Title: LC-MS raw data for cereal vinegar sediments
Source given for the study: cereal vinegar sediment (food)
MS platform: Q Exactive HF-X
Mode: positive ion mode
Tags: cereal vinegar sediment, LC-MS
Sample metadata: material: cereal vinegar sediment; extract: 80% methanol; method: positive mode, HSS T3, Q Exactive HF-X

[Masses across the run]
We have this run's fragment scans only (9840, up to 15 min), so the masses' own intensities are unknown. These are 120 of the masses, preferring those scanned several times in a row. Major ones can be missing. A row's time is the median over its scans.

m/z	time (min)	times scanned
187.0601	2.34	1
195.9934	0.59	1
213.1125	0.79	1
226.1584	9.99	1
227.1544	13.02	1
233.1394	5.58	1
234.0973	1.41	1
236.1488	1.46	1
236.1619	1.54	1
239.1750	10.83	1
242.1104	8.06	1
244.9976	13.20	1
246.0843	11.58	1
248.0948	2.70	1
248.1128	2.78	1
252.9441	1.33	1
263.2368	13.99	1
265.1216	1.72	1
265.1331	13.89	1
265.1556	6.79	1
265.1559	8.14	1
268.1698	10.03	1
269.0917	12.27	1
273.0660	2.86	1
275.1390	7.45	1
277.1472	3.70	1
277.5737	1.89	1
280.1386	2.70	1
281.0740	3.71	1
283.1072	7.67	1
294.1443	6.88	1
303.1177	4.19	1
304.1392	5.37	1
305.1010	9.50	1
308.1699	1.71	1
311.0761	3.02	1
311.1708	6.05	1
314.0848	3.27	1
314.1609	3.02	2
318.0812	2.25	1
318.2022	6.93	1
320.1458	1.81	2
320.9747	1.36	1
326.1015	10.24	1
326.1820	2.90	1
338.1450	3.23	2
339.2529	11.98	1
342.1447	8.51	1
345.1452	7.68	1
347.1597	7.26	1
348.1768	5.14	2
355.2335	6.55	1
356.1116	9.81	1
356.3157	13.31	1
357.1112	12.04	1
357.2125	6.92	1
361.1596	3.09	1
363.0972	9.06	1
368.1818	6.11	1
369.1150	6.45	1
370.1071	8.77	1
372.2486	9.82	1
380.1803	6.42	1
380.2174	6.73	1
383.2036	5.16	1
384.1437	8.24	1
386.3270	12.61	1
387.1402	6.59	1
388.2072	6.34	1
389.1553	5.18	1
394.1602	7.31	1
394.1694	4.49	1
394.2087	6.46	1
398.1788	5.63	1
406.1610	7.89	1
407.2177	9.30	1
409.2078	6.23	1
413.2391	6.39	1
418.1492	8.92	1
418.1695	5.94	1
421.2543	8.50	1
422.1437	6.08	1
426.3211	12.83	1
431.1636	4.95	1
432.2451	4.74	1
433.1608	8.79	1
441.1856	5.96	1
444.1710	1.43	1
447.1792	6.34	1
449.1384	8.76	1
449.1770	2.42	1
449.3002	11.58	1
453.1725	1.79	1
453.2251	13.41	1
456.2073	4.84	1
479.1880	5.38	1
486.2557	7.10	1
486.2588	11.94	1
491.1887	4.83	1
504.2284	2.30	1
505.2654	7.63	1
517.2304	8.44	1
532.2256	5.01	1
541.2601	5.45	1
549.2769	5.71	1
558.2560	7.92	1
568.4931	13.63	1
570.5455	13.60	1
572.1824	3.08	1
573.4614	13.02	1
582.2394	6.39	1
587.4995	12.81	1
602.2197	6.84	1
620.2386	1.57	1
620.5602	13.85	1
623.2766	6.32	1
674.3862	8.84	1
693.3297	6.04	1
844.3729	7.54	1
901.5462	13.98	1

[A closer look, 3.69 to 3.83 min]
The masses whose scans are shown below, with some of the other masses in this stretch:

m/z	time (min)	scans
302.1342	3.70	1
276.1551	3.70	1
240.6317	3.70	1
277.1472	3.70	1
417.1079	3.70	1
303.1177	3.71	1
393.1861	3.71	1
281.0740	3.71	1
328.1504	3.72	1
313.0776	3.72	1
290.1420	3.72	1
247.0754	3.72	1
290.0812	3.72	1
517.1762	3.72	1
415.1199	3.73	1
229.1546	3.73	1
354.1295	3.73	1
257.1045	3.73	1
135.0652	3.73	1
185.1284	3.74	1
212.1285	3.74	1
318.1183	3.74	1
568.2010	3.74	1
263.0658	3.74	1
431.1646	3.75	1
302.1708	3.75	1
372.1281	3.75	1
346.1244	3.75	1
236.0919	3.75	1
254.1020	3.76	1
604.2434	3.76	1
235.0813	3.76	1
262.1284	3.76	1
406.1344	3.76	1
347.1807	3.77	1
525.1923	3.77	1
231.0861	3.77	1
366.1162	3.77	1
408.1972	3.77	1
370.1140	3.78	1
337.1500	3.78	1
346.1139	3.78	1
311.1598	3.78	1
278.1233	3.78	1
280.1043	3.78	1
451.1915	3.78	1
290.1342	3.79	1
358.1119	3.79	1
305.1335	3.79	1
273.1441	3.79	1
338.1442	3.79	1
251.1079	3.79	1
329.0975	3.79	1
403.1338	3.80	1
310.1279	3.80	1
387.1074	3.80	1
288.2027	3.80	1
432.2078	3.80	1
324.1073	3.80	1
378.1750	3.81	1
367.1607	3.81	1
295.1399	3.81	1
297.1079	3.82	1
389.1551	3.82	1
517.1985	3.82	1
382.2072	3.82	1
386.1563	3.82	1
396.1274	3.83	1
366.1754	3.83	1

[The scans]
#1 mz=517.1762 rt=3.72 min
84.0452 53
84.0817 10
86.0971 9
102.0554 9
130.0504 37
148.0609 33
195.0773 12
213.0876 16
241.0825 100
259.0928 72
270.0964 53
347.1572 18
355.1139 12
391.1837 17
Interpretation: Best ion formula, uncertain: C20H29N4O12+.
Annotated peaks: m/z 84.0452 C4H6NO+ | m/z 84.0817 C5H10N+ | m/z 86.0971 C5H12N+ | m/z 102.0554 C4H8NO2+ | m/z 130.0504 C5H8NO3+ | m/z 148.0609 C5H10NO4+ | m/z 195.0773 C9H11N2O3+ | m/z 213.0876 C9H13N2O4+ | m/z 241.0825 C10H13N2O5+ | m/z 259.0928 C10H15N2O6+

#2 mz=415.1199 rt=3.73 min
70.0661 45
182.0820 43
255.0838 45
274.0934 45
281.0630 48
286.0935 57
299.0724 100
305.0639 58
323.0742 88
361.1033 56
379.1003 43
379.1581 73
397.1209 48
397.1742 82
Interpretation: Precursor loses 2 H2O to 379.1003. Formula: undetermined. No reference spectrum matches.

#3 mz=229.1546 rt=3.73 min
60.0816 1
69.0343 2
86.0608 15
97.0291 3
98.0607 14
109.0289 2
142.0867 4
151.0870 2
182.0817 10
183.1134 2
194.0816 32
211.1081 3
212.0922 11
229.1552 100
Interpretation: Best ion formula, uncertain: C11H21N2O3+. The call may need more than this one scan.

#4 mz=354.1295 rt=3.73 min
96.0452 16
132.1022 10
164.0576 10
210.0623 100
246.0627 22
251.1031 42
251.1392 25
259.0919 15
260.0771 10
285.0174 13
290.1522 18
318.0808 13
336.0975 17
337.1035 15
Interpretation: Precursor loses NH3 to 337.1035. Ranked ion formulas (unconfirmed): C15H20N3O7+ 0.87. If right, neutral C15H19N3O7, [M+H]+. If C15H20N3O7+: assigned product ions: 337.1035 C15H17N2O7+, 260.0771 C10H14NO7+, 251.1031 C12H15N2O4+, 246.0627 C9H12NO7+, 210.0623 C6H12NO7+, 132.1022 C6H14NO2+, 96.0452 C5H6NO+. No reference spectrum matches.

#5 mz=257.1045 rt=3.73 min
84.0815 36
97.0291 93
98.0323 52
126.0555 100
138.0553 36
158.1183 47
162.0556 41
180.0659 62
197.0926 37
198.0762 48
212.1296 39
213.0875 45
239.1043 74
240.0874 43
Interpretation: Small ions: 138.0553 C7H8NO2+, 126.0555 C6H8NO2+, 97.0291 C5H5O2+, 84.0815 C5H10N+. Formula: undetermined. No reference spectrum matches.

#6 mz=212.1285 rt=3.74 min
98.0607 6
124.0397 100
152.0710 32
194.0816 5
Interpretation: Ranked ion formulas (unconfirmed): C11H18NO3+ 0.68. If right, neutral C11H17NO3, [M+H]+. If C11H18NO3+: fragment formulas: 152.0710 C8H10NO2+, 124.0397 C6H6NO2+, 98.0607 C5H8NO+. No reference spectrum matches.

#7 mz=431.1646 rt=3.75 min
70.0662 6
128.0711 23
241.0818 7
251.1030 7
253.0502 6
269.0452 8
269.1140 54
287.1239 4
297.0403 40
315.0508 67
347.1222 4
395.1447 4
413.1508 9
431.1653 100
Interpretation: Precursor loses C6H10O5 to 269.1140, C6H12O6 to 251.1030. Small ions: 128.0711 C6H10NO2+. Formula: undetermined. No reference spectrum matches.

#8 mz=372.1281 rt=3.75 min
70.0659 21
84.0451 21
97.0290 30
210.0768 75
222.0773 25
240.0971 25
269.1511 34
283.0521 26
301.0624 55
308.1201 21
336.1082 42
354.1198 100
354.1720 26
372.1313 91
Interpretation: Precursor loses H2O to 354.1198, 2 H2O to 336.1082, C6H10O5 to 210.0768. Small ions: 97.0290 C5H5O2+, 84.0451 C4H6NO+, 70.0659 C4H8N+. Formula: undetermined. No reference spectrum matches.

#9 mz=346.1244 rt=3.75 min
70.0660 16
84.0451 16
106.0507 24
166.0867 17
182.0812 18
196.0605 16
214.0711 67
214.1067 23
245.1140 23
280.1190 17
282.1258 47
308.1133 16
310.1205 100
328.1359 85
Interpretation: Small ions: 106.0507 C3H8NO3+, 84.0451 C4H6NO+, 70.0660 C4H8N+. Formula: undetermined. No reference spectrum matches.

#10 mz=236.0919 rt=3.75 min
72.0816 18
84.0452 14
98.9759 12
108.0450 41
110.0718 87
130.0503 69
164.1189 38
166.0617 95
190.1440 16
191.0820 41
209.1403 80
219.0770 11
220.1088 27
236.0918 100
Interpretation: Best ion formula, uncertain: C12H14NO4+. A better scan would help confirm this.

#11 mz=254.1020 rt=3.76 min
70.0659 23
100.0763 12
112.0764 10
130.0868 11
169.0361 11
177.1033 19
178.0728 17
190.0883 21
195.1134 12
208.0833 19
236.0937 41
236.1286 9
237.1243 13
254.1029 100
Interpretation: Best ion formula, uncertain: C12H16NO5+.
Annotated peaks: m/z 70.0659 C4H8N+ | m/z 100.0763 C5H10NO+ | m/z 112.0764 C6H10NO+ | m/z 130.0868 C6H12NO2+ | m/z 178.0728 C6H12NO5+ (loss of C6H4) | m/z 236.0937 C12H14NO4+ (loss of H2O) | m/z 254.1029 C12H16NO5+ (precursor)

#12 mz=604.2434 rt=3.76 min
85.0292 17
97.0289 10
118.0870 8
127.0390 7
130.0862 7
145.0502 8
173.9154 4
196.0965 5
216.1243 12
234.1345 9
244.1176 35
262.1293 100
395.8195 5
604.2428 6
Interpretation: Ion C23H42NO17+, likely [M+H]+ of C23H41NO17; structure open.
Annotated peaks: m/z 85.0292 C4H5O2+ | m/z 97.0289 C5H5O2+ | m/z 118.0870 C5H12NO2+ | m/z 127.0390 C6H7O3+ | m/z 130.0862 C6H12NO2+ | m/z 145.0502 C6H9O4+ | m/z 216.1243 C10H18NO4+ | m/z 234.1345 C10H20NO5+ | m/z 262.1293 C11H20NO6+ | m/z 604.2428 C23H42NO17+ (precursor)

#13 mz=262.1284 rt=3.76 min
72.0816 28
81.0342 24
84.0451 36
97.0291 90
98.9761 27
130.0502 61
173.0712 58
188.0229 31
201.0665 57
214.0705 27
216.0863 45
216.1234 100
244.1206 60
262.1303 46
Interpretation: Composition C11H20NO6+; not identified further. Class: Carboxylic acids and derivatives.
Annotated peaks: m/z 72.0816 C4H10N+ | m/z 81.0342 C5H5O+ | m/z 84.0451 C4H6NO+ | m/z 97.0291 C5H5O2+ | m/z 130.0502 C5H8NO3+ | m/z 216.1234 C10H18NO4+ (loss of CH2O2) | m/z 262.1303 C11H20NO6+ (precursor)

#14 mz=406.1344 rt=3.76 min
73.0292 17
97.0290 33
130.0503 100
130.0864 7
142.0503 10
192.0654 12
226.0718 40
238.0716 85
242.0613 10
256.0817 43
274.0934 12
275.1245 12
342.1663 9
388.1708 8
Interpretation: Composition C16H24NO11+; not identified further.
Annotated peaks: m/z 73.0292 C3H5O2+ | m/z 97.0290 C5H5O2+ | m/z 130.0503 C5H8NO3+ | m/z 130.0864 C6H12NO2+ | m/z 142.0503 C6H8NO3+ | m/z 226.0718 C10H12NO5+ | m/z 238.0716 C11H12NO5+ | m/z 274.0934 C11H16NO7+

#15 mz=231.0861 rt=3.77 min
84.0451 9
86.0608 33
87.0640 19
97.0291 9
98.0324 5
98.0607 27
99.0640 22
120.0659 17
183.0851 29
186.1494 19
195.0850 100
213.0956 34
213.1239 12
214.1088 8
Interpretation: Small ions: 120.0659 C4H10NO3+, 98.0607 C5H8NO+, 97.0291 C5H5O2+, 86.0608 C4H8NO+, 84.0451 C4H6NO+. Formula: undetermined. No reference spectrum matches.

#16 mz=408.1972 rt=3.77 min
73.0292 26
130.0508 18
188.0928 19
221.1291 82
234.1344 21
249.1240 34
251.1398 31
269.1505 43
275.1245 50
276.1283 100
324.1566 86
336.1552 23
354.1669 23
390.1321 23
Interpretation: Precursor loses 3 H2O to 354.1669. Small ions: 130.0508 C5H8NO3+, 73.0292 C3H5O2+. Formula: undetermined. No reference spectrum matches.

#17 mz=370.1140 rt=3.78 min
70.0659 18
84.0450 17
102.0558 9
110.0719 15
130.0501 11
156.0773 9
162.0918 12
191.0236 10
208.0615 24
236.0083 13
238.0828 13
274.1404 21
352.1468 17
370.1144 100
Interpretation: Precursor loses C6H10O5 to 208.0615. Small ions: 156.0773 C6H10N3O2+, 130.0501 C5H8NO3+, 110.0719 C5H8N3+, 102.0558 C4H8NO2+, 84.0450 C4H6NO+, 70.0659 C4H8N+. Formula: undetermined. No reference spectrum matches.

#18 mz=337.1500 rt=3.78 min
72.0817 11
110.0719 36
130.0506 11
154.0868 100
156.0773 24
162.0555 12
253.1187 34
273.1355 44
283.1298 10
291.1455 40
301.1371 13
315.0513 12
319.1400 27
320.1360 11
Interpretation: Precursor loses H2O to 319.1400, CH2O2 to 291.1455, CH2O2 + H2O to 273.1355. Small ions: 156.0773 C6H10N3O2+, 154.0868 C8H12NO2+, 130.0506 C5H8NO3+, 110.0719 C5H8N3+. Formula: undetermined. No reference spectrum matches.

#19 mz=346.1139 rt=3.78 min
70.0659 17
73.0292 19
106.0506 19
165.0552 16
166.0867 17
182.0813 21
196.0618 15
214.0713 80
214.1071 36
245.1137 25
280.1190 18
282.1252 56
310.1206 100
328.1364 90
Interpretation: Likely calcium adduct ion: CaC17H24NO2S+.

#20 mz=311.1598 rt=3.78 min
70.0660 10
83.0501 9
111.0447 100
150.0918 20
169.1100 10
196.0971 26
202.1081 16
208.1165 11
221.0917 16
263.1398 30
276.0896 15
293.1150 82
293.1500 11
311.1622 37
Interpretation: Best ion formula, uncertain: C15H23N2O5+. The call may need more than this one scan.
Annotated peaks: m/z 70.0660 C4H8N+ | m/z 83.0501 C5H7O+ | m/z 111.0447 C6H7O2+ | m/z 150.0918 C9H12NO+ | m/z 196.0971 C10H14NO3+ | m/z 202.1081 C9H16NO4+ | m/z 263.1398 C14H19N2O3+ (loss of CH4O2) | m/z 293.1500 C15H21N2O4+ (loss of H2O) | m/z 311.1622 C15H23N2O5+ (precursor)

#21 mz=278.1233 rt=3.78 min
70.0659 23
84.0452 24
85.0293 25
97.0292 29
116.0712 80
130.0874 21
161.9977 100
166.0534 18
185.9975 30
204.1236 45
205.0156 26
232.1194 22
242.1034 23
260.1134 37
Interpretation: Ion C11H20NO7+, likely [M+H]+ of C11H19NO7; structure open.
Annotated peaks: m/z 70.0659 C4H8N+ | m/z 84.0452 C4H6NO+ | m/z 85.0293 C4H5O2+ | m/z 97.0292 C5H5O2+ | m/z 116.0712 C5H10NO2+ | m/z 130.0874 C6H12NO2+ | m/z 204.1236 C9H18NO4+ (loss of C2H2O3) | m/z 232.1194 C10H18NO5+ (loss of CH2O2) | m/z 242.1034 C11H16NO5+ (loss of 2 H2O) | m/z 260.1134 C11H18NO6+ (loss of H2O)

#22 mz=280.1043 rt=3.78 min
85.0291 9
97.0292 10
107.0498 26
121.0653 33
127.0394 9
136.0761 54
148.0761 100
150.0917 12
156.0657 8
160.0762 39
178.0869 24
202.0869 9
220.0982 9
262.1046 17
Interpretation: Small ions: 150.0917 C9H12NO+, 136.0761 C8H10NO+, 127.0394 C6H7O3+, 121.0653 C8H9O+, 97.0292 C5H5O2+, 85.0291 C4H5O2+. Formula: undetermined. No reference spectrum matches.

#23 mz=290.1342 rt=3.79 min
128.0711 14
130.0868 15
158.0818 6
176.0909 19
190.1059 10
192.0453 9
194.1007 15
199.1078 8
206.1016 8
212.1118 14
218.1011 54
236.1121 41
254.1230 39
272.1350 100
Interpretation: Best ion formula, uncertain: C11H20N3O6+. This ion alone may not settle the call.

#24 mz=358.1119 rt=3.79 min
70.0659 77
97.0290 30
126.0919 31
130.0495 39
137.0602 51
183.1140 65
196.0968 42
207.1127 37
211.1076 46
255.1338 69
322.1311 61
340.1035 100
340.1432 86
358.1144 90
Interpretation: Precursor loses H2O to 340.1035. Small ions: 126.0919 C7H12NO+, 97.0290 C5H5O2+, 70.0659 C4H8N+. Formula: undetermined. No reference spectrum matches.

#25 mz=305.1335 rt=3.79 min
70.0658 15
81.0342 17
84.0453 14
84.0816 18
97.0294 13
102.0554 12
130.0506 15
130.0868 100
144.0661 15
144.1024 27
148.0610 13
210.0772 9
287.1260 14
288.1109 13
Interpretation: Best ion formula, uncertain: C12H21N2O7+. Class: Carboxylic acids and derivatives.
Annotated peaks: m/z 70.0658 C4H8N+ | m/z 81.0342 C5H5O+ | m/z 84.0453 C4H6NO+ | m/z 84.0816 C5H10N+ | m/z 97.0294 C5H5O2+ | m/z 102.0554 C4H8NO2+ | m/z 130.0506 C5H8NO3+ | m/z 130.0868 C6H12NO2+ | m/z 144.0661 C6H10NO3+ | m/z 144.1024 C7H14NO2+ | m/z 148.0610 C5H10NO4+ | m/z 210.0772 C10H12NO4+ | m/z 287.1260 C12H19N2O6+ (loss of H2O)

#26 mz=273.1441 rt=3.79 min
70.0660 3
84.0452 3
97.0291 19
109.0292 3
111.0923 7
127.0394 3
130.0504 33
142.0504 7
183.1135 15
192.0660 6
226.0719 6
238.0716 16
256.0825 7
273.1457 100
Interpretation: Best ion formula, uncertain: C12H21N2O5+. This ion alone may not settle the call.
Annotated peaks: m/z 70.0660 C4H8N+ | m/z 84.0452 C4H6NO+ | m/z 97.0291 C5H5O2+ | m/z 109.0292 C6H5O2+ | m/z 111.0923 C6H11N2+ | m/z 127.0394 C6H7O3+ | m/z 130.0504 C5H8NO3+ | m/z 142.0504 C6H8NO3+ | m/z 183.1135 C9H15N2O2+ (loss of C3H6O3) | m/z 192.0660 C10H10NO3+ | m/z 273.1457 C12H21N2O5+ (precursor)

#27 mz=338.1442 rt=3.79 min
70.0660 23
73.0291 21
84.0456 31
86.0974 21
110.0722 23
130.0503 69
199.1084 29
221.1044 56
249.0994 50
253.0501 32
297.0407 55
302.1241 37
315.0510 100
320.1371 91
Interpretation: Composition C13H24NO9+; not identified further. This ion alone may not settle the call.
Annotated peaks: m/z 70.0660 C4H8N+ | m/z 73.0291 C3H5O2+ | m/z 84.0456 C4H6NO+ | m/z 86.0974 C5H12N+ | m/z 130.0503 C5H8NO3+ | m/z 302.1241 C13H20NO7+ (loss of 2 H2O)

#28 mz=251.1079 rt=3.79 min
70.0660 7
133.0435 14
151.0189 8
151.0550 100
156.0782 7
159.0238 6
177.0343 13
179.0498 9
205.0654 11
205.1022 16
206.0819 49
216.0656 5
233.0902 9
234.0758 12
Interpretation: Small ions: 70.0660 C4H8N+. Formula: undetermined. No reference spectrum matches.

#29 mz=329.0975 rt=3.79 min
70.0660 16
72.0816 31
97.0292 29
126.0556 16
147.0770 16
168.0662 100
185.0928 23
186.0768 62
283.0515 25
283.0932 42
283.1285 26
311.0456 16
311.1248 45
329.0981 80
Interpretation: Precursor loses CH2O2 to 283.0932. Small ions: 168.0662 C8H10NO3+, 147.0770 C5H11N2O3+, 126.0556 C6H8NO2+, 97.0292 C5H5O2+, 72.0816 C4H10N+, 70.0660 C4H8N+. Formula: undetermined. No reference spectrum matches.

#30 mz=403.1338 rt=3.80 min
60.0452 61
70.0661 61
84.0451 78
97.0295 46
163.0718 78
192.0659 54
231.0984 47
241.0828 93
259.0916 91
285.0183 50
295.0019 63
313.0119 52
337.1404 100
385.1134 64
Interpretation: Precursor loses C6H10O5 to 241.0828. Small ions: 84.0451 C4H6NO+. Formula: undetermined. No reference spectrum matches.

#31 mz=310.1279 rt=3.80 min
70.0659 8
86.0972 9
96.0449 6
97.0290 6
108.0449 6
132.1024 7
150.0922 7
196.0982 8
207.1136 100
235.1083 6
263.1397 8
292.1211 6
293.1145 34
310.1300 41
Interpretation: Small ions: 150.0922 C9H12NO+, 132.1024 C6H14NO2+, 108.0449 C6H6NO+, 97.0290 C5H5O2+, 96.0449 C5H6NO+, 86.0972 C5H12N+, 70.0659 C4H8N+. Formula: undetermined. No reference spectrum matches.

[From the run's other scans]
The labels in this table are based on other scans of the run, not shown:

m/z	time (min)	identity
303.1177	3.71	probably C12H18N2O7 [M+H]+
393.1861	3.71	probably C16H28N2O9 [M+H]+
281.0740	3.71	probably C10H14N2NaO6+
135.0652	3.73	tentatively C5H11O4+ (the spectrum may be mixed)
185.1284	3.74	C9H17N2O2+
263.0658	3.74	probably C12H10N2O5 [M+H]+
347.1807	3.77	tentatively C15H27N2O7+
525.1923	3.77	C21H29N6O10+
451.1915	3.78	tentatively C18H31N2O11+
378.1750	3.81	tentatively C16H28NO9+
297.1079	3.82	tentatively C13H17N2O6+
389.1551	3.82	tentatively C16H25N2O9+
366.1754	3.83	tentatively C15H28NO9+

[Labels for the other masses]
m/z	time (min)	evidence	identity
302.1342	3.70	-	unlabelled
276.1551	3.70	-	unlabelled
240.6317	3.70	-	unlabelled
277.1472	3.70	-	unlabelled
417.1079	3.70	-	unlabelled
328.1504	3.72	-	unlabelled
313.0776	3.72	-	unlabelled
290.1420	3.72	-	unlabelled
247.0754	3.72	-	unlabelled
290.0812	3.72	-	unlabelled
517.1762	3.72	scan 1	tentatively C20H29N4O12+
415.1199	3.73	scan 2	unlabelled
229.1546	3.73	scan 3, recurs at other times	tentatively C11H21N2O3+ (perhaps background, or a peak's tail)
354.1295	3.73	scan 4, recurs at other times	unlabelled (perhaps background, or a peak's tail)
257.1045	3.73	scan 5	unlabelled
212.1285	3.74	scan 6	unlabelled
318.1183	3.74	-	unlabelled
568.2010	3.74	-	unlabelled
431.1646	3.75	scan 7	unlabelled
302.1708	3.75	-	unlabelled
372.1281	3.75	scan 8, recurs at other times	unlabelled (perhaps background, or a peak's tail)
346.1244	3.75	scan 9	unlabelled
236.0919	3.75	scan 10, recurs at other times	tentatively C12H14NO4+ (perhaps background, or a peak's tail)
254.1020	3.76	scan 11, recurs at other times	tentatively C12H16NO5+ (perhaps background, or a peak's tail)
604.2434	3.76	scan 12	probably C23H41NO17 [M+H]+
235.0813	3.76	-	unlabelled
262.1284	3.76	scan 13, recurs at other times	C11H20NO6+ (perhaps background, or a peak's tail)
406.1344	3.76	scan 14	C16H24NO11+
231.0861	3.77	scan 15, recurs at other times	unlabelled (perhaps background, or a peak's tail)
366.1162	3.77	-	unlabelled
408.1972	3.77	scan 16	unlabelled
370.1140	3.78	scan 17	unlabelled
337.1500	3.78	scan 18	unlabelled
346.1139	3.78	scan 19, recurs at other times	probably a calcium adduct ion (perhaps background, or a peak's tail)
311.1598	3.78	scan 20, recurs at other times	tentatively C15H23N2O5+ (perhaps background, or a peak's tail)
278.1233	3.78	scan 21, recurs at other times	probably C11H19NO7 [M+H]+ (perhaps background, or a peak's tail)
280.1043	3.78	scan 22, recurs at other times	unlabelled (perhaps background, or a peak's tail)
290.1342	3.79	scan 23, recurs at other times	tentatively C11H20N3O6+ (perhaps background, or a peak's tail)
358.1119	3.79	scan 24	unlabelled
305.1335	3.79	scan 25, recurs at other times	tentatively C12H21N2O7+ (perhaps background, or a peak's tail)
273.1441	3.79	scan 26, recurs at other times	tentatively C12H21N2O5+ (perhaps background, or a peak's tail)
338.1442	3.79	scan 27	probably C13H24NO9+
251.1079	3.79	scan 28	unlabelled
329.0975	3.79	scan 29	unlabelled
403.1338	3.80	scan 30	unlabelled
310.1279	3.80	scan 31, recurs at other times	unlabelled (perhaps background, or a peak's tail)
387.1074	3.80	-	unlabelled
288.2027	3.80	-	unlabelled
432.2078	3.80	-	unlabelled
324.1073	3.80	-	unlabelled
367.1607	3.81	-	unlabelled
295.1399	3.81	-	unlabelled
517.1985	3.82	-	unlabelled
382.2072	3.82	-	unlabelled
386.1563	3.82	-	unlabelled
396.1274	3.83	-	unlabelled